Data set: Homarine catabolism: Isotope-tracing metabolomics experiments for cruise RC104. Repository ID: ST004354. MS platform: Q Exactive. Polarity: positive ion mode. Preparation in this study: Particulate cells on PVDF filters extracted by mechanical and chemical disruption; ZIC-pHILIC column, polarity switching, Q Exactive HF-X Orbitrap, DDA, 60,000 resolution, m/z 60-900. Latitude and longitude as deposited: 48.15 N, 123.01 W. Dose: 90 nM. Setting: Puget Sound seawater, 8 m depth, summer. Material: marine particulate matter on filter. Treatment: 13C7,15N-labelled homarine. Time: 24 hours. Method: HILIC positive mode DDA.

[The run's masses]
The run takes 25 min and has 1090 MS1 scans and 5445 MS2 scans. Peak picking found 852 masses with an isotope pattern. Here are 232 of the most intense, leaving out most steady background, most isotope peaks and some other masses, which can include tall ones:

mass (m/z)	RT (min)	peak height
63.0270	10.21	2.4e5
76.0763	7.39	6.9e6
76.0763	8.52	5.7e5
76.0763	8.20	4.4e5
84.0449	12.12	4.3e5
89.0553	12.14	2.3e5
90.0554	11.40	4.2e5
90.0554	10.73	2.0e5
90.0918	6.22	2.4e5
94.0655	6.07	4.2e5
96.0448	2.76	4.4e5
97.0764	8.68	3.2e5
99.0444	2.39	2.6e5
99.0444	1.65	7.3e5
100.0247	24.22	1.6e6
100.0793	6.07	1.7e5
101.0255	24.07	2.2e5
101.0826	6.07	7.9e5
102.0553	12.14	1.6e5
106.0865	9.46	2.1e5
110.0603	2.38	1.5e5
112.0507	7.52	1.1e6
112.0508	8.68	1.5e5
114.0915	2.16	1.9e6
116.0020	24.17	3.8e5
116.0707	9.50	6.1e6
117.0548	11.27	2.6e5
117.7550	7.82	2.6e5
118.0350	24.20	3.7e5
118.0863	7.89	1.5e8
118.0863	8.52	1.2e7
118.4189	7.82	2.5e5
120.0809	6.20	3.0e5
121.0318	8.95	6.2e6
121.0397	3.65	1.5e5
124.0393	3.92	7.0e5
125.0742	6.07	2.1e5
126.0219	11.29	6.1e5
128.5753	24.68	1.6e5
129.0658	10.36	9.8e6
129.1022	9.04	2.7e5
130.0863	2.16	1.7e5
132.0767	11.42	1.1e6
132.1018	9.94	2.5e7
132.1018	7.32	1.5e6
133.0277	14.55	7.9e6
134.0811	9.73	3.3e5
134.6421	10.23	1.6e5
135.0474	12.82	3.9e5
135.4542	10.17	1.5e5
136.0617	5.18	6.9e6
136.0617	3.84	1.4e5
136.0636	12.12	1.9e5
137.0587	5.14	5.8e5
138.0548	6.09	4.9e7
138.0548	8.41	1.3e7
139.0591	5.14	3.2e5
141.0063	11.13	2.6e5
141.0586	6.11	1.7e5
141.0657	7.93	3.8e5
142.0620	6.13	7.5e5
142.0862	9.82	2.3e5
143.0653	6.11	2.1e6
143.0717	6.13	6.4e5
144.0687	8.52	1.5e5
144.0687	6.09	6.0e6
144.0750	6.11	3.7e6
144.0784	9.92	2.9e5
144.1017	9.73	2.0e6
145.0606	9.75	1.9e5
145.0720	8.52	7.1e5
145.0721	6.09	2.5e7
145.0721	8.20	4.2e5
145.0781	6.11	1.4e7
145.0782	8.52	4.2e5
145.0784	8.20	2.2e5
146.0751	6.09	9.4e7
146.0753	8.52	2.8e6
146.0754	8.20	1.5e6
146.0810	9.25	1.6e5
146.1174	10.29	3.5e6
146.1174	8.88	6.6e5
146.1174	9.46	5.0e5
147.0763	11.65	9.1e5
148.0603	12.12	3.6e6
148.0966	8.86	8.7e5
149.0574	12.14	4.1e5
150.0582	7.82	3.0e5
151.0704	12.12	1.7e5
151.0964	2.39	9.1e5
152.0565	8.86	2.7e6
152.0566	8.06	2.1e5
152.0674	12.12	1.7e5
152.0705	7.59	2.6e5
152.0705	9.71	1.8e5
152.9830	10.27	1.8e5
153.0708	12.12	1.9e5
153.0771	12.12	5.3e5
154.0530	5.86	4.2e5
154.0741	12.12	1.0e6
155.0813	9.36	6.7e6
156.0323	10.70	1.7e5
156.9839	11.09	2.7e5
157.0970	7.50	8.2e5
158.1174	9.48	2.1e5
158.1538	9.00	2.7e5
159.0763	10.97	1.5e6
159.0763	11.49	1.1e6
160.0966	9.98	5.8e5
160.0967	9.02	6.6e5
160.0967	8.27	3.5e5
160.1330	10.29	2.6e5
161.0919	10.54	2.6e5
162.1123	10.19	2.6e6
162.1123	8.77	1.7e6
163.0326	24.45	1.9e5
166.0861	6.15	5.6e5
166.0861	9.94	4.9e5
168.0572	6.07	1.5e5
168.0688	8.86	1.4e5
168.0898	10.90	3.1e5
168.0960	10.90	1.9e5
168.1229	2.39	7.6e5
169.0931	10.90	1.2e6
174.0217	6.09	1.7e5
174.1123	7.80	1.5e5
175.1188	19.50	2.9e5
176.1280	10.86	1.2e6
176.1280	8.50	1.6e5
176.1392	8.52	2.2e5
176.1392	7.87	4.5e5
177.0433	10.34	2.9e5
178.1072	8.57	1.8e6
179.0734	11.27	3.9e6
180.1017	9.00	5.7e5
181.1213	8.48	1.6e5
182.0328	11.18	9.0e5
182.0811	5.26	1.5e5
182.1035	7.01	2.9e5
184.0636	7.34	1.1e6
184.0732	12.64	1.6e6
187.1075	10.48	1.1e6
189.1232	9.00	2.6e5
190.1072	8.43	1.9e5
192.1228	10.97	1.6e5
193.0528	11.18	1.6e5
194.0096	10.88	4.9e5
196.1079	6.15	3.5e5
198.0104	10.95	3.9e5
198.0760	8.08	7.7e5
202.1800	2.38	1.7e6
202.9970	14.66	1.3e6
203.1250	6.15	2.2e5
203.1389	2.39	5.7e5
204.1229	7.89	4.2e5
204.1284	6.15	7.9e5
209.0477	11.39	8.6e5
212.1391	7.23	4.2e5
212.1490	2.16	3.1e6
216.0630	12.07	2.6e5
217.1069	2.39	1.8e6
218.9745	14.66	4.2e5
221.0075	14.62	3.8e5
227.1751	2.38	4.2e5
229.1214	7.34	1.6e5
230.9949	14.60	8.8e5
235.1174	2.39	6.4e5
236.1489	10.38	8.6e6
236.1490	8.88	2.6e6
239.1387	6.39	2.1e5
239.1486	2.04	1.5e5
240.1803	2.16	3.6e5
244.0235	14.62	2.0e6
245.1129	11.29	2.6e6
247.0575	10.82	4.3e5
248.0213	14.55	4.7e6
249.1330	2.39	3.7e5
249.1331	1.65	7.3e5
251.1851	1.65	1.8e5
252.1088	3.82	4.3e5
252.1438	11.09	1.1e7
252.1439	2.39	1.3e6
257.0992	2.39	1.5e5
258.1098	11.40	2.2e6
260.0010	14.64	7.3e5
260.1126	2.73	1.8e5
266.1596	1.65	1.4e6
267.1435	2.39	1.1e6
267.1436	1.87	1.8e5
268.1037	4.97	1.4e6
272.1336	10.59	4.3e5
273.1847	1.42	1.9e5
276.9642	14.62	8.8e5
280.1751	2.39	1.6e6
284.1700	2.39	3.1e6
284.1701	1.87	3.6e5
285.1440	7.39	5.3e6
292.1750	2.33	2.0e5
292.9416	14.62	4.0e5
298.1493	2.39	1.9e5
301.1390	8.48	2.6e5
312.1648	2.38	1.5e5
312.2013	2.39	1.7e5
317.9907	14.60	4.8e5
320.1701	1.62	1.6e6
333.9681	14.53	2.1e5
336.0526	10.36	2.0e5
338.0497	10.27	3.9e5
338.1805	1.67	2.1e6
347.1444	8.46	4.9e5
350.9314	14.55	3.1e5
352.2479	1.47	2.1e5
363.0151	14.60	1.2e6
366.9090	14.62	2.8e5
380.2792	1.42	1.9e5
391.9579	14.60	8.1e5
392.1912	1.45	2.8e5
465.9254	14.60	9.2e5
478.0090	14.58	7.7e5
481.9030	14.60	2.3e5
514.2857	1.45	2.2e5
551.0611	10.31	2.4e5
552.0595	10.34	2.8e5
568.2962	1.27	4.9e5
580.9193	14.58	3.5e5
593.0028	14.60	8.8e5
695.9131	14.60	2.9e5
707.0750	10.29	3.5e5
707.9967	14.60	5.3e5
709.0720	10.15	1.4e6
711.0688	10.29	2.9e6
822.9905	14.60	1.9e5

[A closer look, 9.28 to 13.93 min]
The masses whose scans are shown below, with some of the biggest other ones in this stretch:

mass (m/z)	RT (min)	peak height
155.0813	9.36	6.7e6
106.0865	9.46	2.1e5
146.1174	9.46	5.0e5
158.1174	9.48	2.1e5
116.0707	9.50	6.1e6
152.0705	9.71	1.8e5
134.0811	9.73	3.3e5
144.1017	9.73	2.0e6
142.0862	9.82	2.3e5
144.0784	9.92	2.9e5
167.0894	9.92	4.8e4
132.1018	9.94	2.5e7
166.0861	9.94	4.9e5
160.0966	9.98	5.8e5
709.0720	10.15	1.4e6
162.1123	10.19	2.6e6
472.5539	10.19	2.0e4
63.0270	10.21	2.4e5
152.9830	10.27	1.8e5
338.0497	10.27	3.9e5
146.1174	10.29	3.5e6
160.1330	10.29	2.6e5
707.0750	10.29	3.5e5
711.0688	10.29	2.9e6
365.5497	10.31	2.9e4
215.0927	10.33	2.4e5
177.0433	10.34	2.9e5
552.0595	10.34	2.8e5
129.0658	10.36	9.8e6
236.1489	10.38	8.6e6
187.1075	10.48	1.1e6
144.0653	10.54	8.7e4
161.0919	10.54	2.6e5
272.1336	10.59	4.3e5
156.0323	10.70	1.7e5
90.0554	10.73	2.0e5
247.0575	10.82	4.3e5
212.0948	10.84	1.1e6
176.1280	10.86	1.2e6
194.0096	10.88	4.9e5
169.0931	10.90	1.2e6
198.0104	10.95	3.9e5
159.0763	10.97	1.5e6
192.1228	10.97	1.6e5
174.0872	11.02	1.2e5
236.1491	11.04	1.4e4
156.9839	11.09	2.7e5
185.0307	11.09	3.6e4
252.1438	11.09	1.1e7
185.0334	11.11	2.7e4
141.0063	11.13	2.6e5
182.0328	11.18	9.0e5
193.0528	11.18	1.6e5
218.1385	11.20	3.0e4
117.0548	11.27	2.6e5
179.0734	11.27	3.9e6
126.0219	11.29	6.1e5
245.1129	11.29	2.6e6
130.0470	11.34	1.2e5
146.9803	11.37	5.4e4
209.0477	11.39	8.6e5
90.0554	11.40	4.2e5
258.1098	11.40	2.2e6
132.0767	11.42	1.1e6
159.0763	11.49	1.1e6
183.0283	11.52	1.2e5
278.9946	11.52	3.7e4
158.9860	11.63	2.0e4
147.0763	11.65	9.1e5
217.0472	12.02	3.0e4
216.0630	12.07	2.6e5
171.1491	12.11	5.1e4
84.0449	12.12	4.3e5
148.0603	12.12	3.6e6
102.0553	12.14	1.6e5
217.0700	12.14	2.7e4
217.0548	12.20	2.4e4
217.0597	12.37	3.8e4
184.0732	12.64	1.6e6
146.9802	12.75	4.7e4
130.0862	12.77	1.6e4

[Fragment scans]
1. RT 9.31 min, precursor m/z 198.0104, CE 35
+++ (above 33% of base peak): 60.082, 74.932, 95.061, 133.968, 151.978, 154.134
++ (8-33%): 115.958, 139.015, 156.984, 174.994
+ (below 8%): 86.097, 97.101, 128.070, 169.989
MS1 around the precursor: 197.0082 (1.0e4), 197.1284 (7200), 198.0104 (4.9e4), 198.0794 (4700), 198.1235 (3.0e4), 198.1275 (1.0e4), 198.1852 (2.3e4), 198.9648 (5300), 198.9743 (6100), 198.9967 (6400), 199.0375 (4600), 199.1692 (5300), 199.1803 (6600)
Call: No formula scored well. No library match. The spectrum may be mixed.

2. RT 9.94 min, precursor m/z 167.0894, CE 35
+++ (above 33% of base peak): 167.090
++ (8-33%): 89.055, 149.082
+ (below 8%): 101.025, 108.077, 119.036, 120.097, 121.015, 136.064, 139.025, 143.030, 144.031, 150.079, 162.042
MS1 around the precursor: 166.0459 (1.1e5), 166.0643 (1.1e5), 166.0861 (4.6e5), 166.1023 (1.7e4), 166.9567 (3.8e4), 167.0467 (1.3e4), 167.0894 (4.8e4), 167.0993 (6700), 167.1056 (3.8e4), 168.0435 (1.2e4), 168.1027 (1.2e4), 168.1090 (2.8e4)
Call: Tentative composition C9H12NO2+. The selected precursor is its M+1 isotope peak. The spectrum may be mixed.

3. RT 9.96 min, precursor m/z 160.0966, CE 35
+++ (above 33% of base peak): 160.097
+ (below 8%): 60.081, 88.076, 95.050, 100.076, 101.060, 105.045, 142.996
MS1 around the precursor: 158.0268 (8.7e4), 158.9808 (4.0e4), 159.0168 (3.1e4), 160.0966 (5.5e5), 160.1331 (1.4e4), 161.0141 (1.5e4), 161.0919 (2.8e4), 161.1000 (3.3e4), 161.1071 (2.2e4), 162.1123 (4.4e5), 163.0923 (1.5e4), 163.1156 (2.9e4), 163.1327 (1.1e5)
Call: Composition C7H14NO3+; not identified further. (p = 1.00).
Structure candidates for C7H13NO3 [M+H]+, most likely first: C2:0 N-Acyl 5-aminovaleric acid, CC(=O)NCCCCC(=O)O (0.17) | something else (0.83)

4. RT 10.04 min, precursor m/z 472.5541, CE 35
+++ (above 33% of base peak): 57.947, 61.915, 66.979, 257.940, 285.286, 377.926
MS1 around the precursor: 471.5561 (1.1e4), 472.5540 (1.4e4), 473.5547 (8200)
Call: Likely inorganic or metal-containing ion. (p = 0.65)

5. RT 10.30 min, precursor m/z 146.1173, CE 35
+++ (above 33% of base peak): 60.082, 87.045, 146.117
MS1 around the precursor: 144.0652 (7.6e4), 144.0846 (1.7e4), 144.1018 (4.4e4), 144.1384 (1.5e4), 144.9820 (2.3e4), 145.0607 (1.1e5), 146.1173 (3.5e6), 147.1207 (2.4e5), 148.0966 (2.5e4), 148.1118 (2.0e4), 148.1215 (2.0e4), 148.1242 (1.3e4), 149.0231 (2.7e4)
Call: Losses from the precursor: C3H9N to 87.045. Composition C7H16NO2+; not identified further. (p = 1.00).
Structure candidates for C7H16NO2 [M]+, most likely first: Deoxycarnitine, C[N+](C)(C)CCCC(=O)O (0.41) | Acetylcholine, CC(=O)OCC[N+](C)(C)C (0.32) | something else (0.27)

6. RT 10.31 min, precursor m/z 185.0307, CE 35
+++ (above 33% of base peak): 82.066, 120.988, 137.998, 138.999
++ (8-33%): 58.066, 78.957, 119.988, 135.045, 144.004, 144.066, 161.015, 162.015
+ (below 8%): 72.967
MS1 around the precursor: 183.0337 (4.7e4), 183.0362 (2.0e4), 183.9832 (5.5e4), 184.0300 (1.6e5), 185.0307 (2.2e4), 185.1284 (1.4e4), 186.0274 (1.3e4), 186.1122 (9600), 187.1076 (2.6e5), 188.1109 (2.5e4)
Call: No formula scored well. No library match.

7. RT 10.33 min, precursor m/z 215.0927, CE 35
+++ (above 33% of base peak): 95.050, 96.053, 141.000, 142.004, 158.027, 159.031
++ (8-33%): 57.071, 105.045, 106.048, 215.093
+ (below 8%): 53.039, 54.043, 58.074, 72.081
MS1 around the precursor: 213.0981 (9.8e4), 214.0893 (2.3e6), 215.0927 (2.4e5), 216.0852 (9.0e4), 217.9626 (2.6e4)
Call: Losses from the precursor: C4H8 to 159.031. By mass alone: 105.045 C6H5N2+, 95.050 C6H7O+. No formula scored well. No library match.

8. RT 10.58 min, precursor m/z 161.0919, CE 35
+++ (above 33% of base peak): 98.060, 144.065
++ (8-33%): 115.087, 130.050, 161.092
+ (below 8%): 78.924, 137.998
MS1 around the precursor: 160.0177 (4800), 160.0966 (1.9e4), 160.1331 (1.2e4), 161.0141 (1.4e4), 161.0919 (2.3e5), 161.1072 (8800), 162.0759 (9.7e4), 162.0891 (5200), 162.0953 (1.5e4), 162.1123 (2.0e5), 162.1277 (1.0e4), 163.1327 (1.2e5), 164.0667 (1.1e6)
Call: Losses from the precursor: NH3 to 144.065, CH5N to 130.050, CH2O2 to 115.087. Tentatively 5-amino-2-(methylamino)-5-oxopentanoic acid, CNC(CCC(N)=O)C(=O)O (C6H12N2O3, [M+H]+). (p = 0.68).
Structure candidates for C6H12N2O3 [M+H]+, most likely first: 5-amino-2-(methylamino)-5-oxopentanoic acid, CNC(CCC(N)=O)C(=O)O (0.68) | something else (0.32)

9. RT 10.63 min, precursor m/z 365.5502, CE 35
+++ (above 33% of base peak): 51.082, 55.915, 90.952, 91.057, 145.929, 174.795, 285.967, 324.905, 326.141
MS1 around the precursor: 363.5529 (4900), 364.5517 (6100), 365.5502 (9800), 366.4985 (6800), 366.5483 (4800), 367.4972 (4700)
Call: Likely inorganic or metal-containing ion. (p = 0.65)

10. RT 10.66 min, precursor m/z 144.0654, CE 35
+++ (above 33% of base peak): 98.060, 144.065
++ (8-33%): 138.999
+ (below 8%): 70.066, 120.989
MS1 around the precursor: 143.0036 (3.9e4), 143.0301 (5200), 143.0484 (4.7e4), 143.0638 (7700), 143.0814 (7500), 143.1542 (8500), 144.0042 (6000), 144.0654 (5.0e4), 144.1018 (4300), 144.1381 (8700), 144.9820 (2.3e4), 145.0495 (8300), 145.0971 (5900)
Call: Elutes with scan 8, and the two masses fit one molecule, C6H12N2O3, as [M+H]+ there and [M+H-NH3]+ here. That would make the ion C6H10NO3+.

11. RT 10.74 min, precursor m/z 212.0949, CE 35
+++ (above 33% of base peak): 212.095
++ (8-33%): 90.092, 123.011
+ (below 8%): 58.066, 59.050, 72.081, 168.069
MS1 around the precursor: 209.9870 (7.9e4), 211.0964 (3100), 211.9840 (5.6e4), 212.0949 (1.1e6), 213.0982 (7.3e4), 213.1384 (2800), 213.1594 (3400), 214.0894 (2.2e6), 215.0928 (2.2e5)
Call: Composition C7H18NO4S+; not identified further. (p = 1.00)

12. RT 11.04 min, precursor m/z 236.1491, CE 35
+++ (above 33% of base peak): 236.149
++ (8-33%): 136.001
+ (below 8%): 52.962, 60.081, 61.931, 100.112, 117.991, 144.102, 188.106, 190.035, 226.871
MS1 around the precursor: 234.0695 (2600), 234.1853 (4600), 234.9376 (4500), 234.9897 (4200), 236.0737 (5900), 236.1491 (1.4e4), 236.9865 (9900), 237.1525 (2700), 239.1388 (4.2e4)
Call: Composition C10H22NO5+; not identified further. This scan alone may not settle the call.

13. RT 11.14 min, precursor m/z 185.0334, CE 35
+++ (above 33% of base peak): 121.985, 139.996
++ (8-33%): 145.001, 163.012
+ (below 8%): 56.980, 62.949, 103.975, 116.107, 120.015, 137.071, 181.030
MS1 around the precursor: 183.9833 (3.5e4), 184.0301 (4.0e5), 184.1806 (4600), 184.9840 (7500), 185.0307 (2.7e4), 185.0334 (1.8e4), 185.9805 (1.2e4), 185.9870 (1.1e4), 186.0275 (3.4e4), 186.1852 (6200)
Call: No formula scored well. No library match.

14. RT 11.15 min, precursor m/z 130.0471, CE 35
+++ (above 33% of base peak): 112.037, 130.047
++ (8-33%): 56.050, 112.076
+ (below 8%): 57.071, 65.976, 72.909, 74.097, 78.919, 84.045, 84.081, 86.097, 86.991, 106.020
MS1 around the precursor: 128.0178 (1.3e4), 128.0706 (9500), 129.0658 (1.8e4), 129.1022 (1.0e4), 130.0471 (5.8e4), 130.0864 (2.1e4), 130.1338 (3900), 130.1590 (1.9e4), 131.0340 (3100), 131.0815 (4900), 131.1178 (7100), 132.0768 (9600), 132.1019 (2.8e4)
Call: Losses from the precursor: H2O to 112.037. No formula scored well. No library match.

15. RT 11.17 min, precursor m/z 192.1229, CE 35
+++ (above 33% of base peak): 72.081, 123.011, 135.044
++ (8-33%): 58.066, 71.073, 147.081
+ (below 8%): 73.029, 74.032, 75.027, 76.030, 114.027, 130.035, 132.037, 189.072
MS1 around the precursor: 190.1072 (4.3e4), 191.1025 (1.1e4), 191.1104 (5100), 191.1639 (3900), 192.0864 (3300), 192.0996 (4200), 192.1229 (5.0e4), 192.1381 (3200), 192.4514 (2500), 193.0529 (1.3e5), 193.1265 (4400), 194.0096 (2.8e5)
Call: Composition C8H18NO4+; not identified further. Much of the strong signal is not assigned to this ion.

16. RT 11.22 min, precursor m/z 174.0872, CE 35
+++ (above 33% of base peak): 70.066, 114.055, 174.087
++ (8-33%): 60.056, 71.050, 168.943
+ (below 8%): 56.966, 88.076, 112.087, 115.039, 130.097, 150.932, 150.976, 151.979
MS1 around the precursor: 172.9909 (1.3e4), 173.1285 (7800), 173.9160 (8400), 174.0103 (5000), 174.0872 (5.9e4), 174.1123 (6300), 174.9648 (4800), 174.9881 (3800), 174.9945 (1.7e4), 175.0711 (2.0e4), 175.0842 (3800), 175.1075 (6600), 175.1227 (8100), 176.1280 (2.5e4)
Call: Tentatively 2-oxoarginine, N=C(N)NCCCC(=O)C(=O)O (C6H11N3O3, [M+H]+). (p = 0.69).
Structure candidates for C6H11N3O3 [M+H]+, most likely first: 2-oxoarginine, N=C(N)NCCCC(=O)C(=O)O (0.69) | something else (0.31)

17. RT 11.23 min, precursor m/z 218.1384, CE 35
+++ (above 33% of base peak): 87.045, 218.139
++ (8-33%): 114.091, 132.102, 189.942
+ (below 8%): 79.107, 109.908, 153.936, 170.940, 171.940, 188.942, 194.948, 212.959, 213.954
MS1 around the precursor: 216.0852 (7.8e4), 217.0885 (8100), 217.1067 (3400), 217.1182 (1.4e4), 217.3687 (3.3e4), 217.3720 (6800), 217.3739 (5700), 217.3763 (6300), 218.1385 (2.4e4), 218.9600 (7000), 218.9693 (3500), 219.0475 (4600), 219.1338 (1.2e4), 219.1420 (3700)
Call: Composition C10H20NO4+; not identified further. This scan alone may not settle the call. (p = 0.97)

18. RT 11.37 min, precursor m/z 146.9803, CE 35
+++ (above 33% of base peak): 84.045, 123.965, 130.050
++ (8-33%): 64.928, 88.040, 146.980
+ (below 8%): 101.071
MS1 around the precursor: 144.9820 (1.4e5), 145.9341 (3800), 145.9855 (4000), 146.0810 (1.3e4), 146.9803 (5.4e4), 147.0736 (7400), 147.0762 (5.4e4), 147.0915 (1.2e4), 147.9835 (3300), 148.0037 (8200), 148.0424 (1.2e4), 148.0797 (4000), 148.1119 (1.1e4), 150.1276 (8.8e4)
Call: No formula scored well. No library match. The spectrum may be mixed.

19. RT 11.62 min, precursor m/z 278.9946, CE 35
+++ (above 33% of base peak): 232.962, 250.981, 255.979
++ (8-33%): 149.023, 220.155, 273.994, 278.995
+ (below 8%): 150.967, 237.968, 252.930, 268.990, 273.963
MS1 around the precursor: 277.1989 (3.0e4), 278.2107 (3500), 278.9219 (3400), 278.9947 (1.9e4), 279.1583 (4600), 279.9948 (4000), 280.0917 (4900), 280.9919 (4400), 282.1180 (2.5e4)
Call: Likely inorganic or metal-containing ion. (p = 0.80)

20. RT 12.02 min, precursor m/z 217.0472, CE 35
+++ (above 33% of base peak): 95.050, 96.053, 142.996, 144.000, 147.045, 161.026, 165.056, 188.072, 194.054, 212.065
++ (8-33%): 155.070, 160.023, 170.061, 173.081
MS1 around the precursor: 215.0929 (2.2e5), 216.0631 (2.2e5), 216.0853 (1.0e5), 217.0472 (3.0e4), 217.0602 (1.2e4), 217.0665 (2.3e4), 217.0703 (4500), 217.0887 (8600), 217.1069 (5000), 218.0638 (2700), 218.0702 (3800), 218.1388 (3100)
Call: By mass alone: 95.050 C6H7O+. No formula scored well. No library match. The spectrum may be mixed.

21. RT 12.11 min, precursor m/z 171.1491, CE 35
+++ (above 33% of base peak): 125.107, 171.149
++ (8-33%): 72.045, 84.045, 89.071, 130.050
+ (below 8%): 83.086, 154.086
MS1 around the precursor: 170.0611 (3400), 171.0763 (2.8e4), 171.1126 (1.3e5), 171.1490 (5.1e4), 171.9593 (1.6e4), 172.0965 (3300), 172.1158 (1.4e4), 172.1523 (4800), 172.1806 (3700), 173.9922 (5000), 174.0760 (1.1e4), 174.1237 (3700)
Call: Losses from the precursor: C2H6O to 125.107. Ion C9H19N2O+, likely [M+H]+ of C9H18N2O; structure open. (p = 0.80) The spectrum may be mixed.

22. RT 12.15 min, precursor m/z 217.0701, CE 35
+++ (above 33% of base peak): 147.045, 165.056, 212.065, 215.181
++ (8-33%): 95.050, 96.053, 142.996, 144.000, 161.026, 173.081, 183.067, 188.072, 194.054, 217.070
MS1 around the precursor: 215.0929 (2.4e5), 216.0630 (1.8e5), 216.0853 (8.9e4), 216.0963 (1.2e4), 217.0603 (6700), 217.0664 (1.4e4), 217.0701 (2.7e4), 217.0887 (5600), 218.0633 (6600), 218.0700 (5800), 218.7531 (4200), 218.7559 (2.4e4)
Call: By mass alone: 95.050 C6H7O+. No formula scored well. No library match. The spectrum may be mixed.

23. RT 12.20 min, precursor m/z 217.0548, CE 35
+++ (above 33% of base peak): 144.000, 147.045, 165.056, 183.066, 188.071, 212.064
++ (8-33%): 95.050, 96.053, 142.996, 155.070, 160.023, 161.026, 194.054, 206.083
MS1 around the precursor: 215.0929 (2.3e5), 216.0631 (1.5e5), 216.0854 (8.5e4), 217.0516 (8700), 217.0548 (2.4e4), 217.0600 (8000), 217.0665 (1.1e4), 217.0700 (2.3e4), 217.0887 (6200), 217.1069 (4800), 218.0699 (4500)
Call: By mass alone: 95.050 C6H7O+. No formula scored well. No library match. The spectrum may be mixed.

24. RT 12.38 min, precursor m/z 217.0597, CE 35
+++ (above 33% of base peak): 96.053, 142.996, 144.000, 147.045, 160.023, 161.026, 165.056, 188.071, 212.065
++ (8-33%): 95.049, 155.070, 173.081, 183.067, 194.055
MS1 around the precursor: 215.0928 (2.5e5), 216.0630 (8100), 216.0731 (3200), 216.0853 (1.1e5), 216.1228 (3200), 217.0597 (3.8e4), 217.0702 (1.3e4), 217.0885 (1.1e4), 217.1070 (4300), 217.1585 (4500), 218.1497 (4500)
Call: By mass alone: 95.049 C6H7O+. No formula scored well. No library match.

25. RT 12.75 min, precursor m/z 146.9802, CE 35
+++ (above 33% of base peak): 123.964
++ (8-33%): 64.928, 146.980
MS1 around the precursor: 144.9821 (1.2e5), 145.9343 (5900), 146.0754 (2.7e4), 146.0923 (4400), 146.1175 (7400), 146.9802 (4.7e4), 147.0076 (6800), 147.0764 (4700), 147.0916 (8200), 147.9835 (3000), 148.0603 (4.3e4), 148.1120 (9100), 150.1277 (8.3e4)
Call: Likely inorganic or metal-containing ion. (p = 0.65)

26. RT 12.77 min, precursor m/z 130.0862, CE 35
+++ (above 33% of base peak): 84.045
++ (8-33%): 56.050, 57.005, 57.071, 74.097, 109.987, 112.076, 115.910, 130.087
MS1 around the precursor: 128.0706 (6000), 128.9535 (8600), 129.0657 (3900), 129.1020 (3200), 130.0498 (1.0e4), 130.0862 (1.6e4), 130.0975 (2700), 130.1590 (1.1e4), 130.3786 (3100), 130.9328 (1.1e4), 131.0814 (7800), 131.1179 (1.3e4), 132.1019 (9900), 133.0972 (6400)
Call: Losses from the precursor: C2H6O to 84.045. Ion C6H12NO2+, likely [M+H]+ of C6H11NO2; structure open. (p = 0.83) The spectrum may be mixed.

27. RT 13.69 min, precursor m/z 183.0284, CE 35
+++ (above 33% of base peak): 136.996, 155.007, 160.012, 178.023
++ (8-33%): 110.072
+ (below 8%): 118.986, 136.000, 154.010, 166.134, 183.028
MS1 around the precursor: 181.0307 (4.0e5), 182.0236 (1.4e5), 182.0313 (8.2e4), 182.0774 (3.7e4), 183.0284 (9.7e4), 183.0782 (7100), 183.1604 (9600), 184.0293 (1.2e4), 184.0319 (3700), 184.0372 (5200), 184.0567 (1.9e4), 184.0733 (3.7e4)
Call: No formula scored well. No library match.

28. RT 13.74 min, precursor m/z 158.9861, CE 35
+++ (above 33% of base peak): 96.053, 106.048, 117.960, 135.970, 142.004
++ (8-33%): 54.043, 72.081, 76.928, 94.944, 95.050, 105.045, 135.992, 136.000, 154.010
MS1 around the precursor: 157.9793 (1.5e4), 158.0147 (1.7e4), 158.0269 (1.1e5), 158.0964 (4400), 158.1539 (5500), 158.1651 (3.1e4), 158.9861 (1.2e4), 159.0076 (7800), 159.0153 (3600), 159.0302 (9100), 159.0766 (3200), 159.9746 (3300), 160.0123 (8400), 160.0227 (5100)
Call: No formula scored well. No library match. The spectrum may be mixed.

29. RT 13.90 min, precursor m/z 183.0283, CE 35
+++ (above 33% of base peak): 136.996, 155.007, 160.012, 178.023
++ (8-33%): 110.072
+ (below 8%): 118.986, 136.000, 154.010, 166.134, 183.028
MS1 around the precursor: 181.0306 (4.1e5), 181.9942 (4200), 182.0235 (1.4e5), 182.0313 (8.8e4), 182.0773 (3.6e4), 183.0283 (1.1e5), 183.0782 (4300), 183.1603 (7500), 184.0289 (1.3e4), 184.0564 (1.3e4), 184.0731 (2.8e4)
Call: No formula scored well. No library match.

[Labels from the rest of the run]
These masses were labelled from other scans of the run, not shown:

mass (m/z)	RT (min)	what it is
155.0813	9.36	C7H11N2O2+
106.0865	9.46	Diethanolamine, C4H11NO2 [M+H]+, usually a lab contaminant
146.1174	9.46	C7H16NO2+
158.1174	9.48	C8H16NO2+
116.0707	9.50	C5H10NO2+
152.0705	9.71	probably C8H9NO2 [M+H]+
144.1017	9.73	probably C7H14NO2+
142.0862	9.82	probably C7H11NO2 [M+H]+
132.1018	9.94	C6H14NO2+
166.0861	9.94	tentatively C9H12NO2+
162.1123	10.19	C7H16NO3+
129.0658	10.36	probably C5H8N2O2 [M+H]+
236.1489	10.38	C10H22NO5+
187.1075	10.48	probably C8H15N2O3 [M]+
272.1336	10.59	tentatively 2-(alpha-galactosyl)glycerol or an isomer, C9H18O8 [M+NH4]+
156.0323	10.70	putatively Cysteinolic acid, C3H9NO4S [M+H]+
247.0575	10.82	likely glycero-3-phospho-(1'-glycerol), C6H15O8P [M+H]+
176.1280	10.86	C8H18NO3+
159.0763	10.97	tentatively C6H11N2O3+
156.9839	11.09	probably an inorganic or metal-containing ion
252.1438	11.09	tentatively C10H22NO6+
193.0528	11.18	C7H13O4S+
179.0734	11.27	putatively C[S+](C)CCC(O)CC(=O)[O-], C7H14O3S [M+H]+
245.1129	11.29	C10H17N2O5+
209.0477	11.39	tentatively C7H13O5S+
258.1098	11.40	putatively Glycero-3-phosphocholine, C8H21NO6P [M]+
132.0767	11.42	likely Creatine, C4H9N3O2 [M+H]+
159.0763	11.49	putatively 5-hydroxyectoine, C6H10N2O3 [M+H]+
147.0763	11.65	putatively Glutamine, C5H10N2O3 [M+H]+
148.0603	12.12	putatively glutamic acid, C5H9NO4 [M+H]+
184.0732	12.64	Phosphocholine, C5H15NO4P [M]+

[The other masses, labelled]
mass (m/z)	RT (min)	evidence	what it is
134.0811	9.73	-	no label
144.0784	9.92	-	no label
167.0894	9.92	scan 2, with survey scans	probably an isotope peak of 166.0861
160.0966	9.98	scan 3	C7H14NO3+
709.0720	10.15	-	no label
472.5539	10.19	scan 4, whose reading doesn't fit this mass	no label
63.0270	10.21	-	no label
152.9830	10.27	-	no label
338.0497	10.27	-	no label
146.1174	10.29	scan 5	C7H16NO2+
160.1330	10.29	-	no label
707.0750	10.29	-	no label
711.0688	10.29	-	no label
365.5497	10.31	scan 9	probably an inorganic or metal-containing ion
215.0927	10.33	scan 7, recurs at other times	no label (perhaps background, or a peak's tail)
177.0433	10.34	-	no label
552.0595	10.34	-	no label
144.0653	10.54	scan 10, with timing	probably [M+H-NH3]+ of the molecule that gives 161.0919 (tentatively 5-amino-2-(methylamino)-5-oxopentanoic acid)
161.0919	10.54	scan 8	tentatively 5-amino-2-(methylamino)-5-oxopentanoic acid, C6H12N2O3 [M+H]+
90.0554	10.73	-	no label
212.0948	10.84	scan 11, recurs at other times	C7H18NO4S+ (perhaps background, or a peak's tail)
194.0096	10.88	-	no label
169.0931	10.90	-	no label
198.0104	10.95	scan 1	no label
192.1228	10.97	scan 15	probably C8H18NO4+ (the spectrum may be mixed)
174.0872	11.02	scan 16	tentatively 2-oxoarginine, C6H11N3O3 [M+H]+
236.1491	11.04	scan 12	probably C10H22NO5+
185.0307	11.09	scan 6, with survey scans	probably an isotope peak of 182.0328
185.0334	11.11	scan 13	no label
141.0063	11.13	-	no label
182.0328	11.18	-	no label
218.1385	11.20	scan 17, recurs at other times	probably C10H20NO4+ (perhaps background, or a peak's tail)
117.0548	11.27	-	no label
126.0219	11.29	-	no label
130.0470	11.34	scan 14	no label
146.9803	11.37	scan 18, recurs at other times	no label (perhaps background, or a peak's tail)
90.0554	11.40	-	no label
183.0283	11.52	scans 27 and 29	no label
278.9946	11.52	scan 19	probably an inorganic or metal-containing ion
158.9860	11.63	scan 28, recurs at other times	no label (perhaps background, or a peak's tail)
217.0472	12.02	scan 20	no label
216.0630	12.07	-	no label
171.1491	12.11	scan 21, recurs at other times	probably C9H18N2O [M+H]+ (the spectrum may be mixed) (perhaps background, or a peak's tail)
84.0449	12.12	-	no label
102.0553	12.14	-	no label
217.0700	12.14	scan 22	no label
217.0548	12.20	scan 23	no label
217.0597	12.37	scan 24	no label
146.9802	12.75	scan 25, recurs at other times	probably an inorganic or metal-containing ion (perhaps background, or a peak's tail)
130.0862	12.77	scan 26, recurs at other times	probably C6H11NO2 [M+H]+ (the spectrum may be mixed) (perhaps background, or a peak's tail)

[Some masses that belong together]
- At 10.54 min, 2 masses probably come from one molecule, tentatively 5-amino-2-(methylamino)-5-oxopentanoic acid (C6H12N2O3): 161.0919 [M+H]+ and 144.0653 [M+H-NH3]+.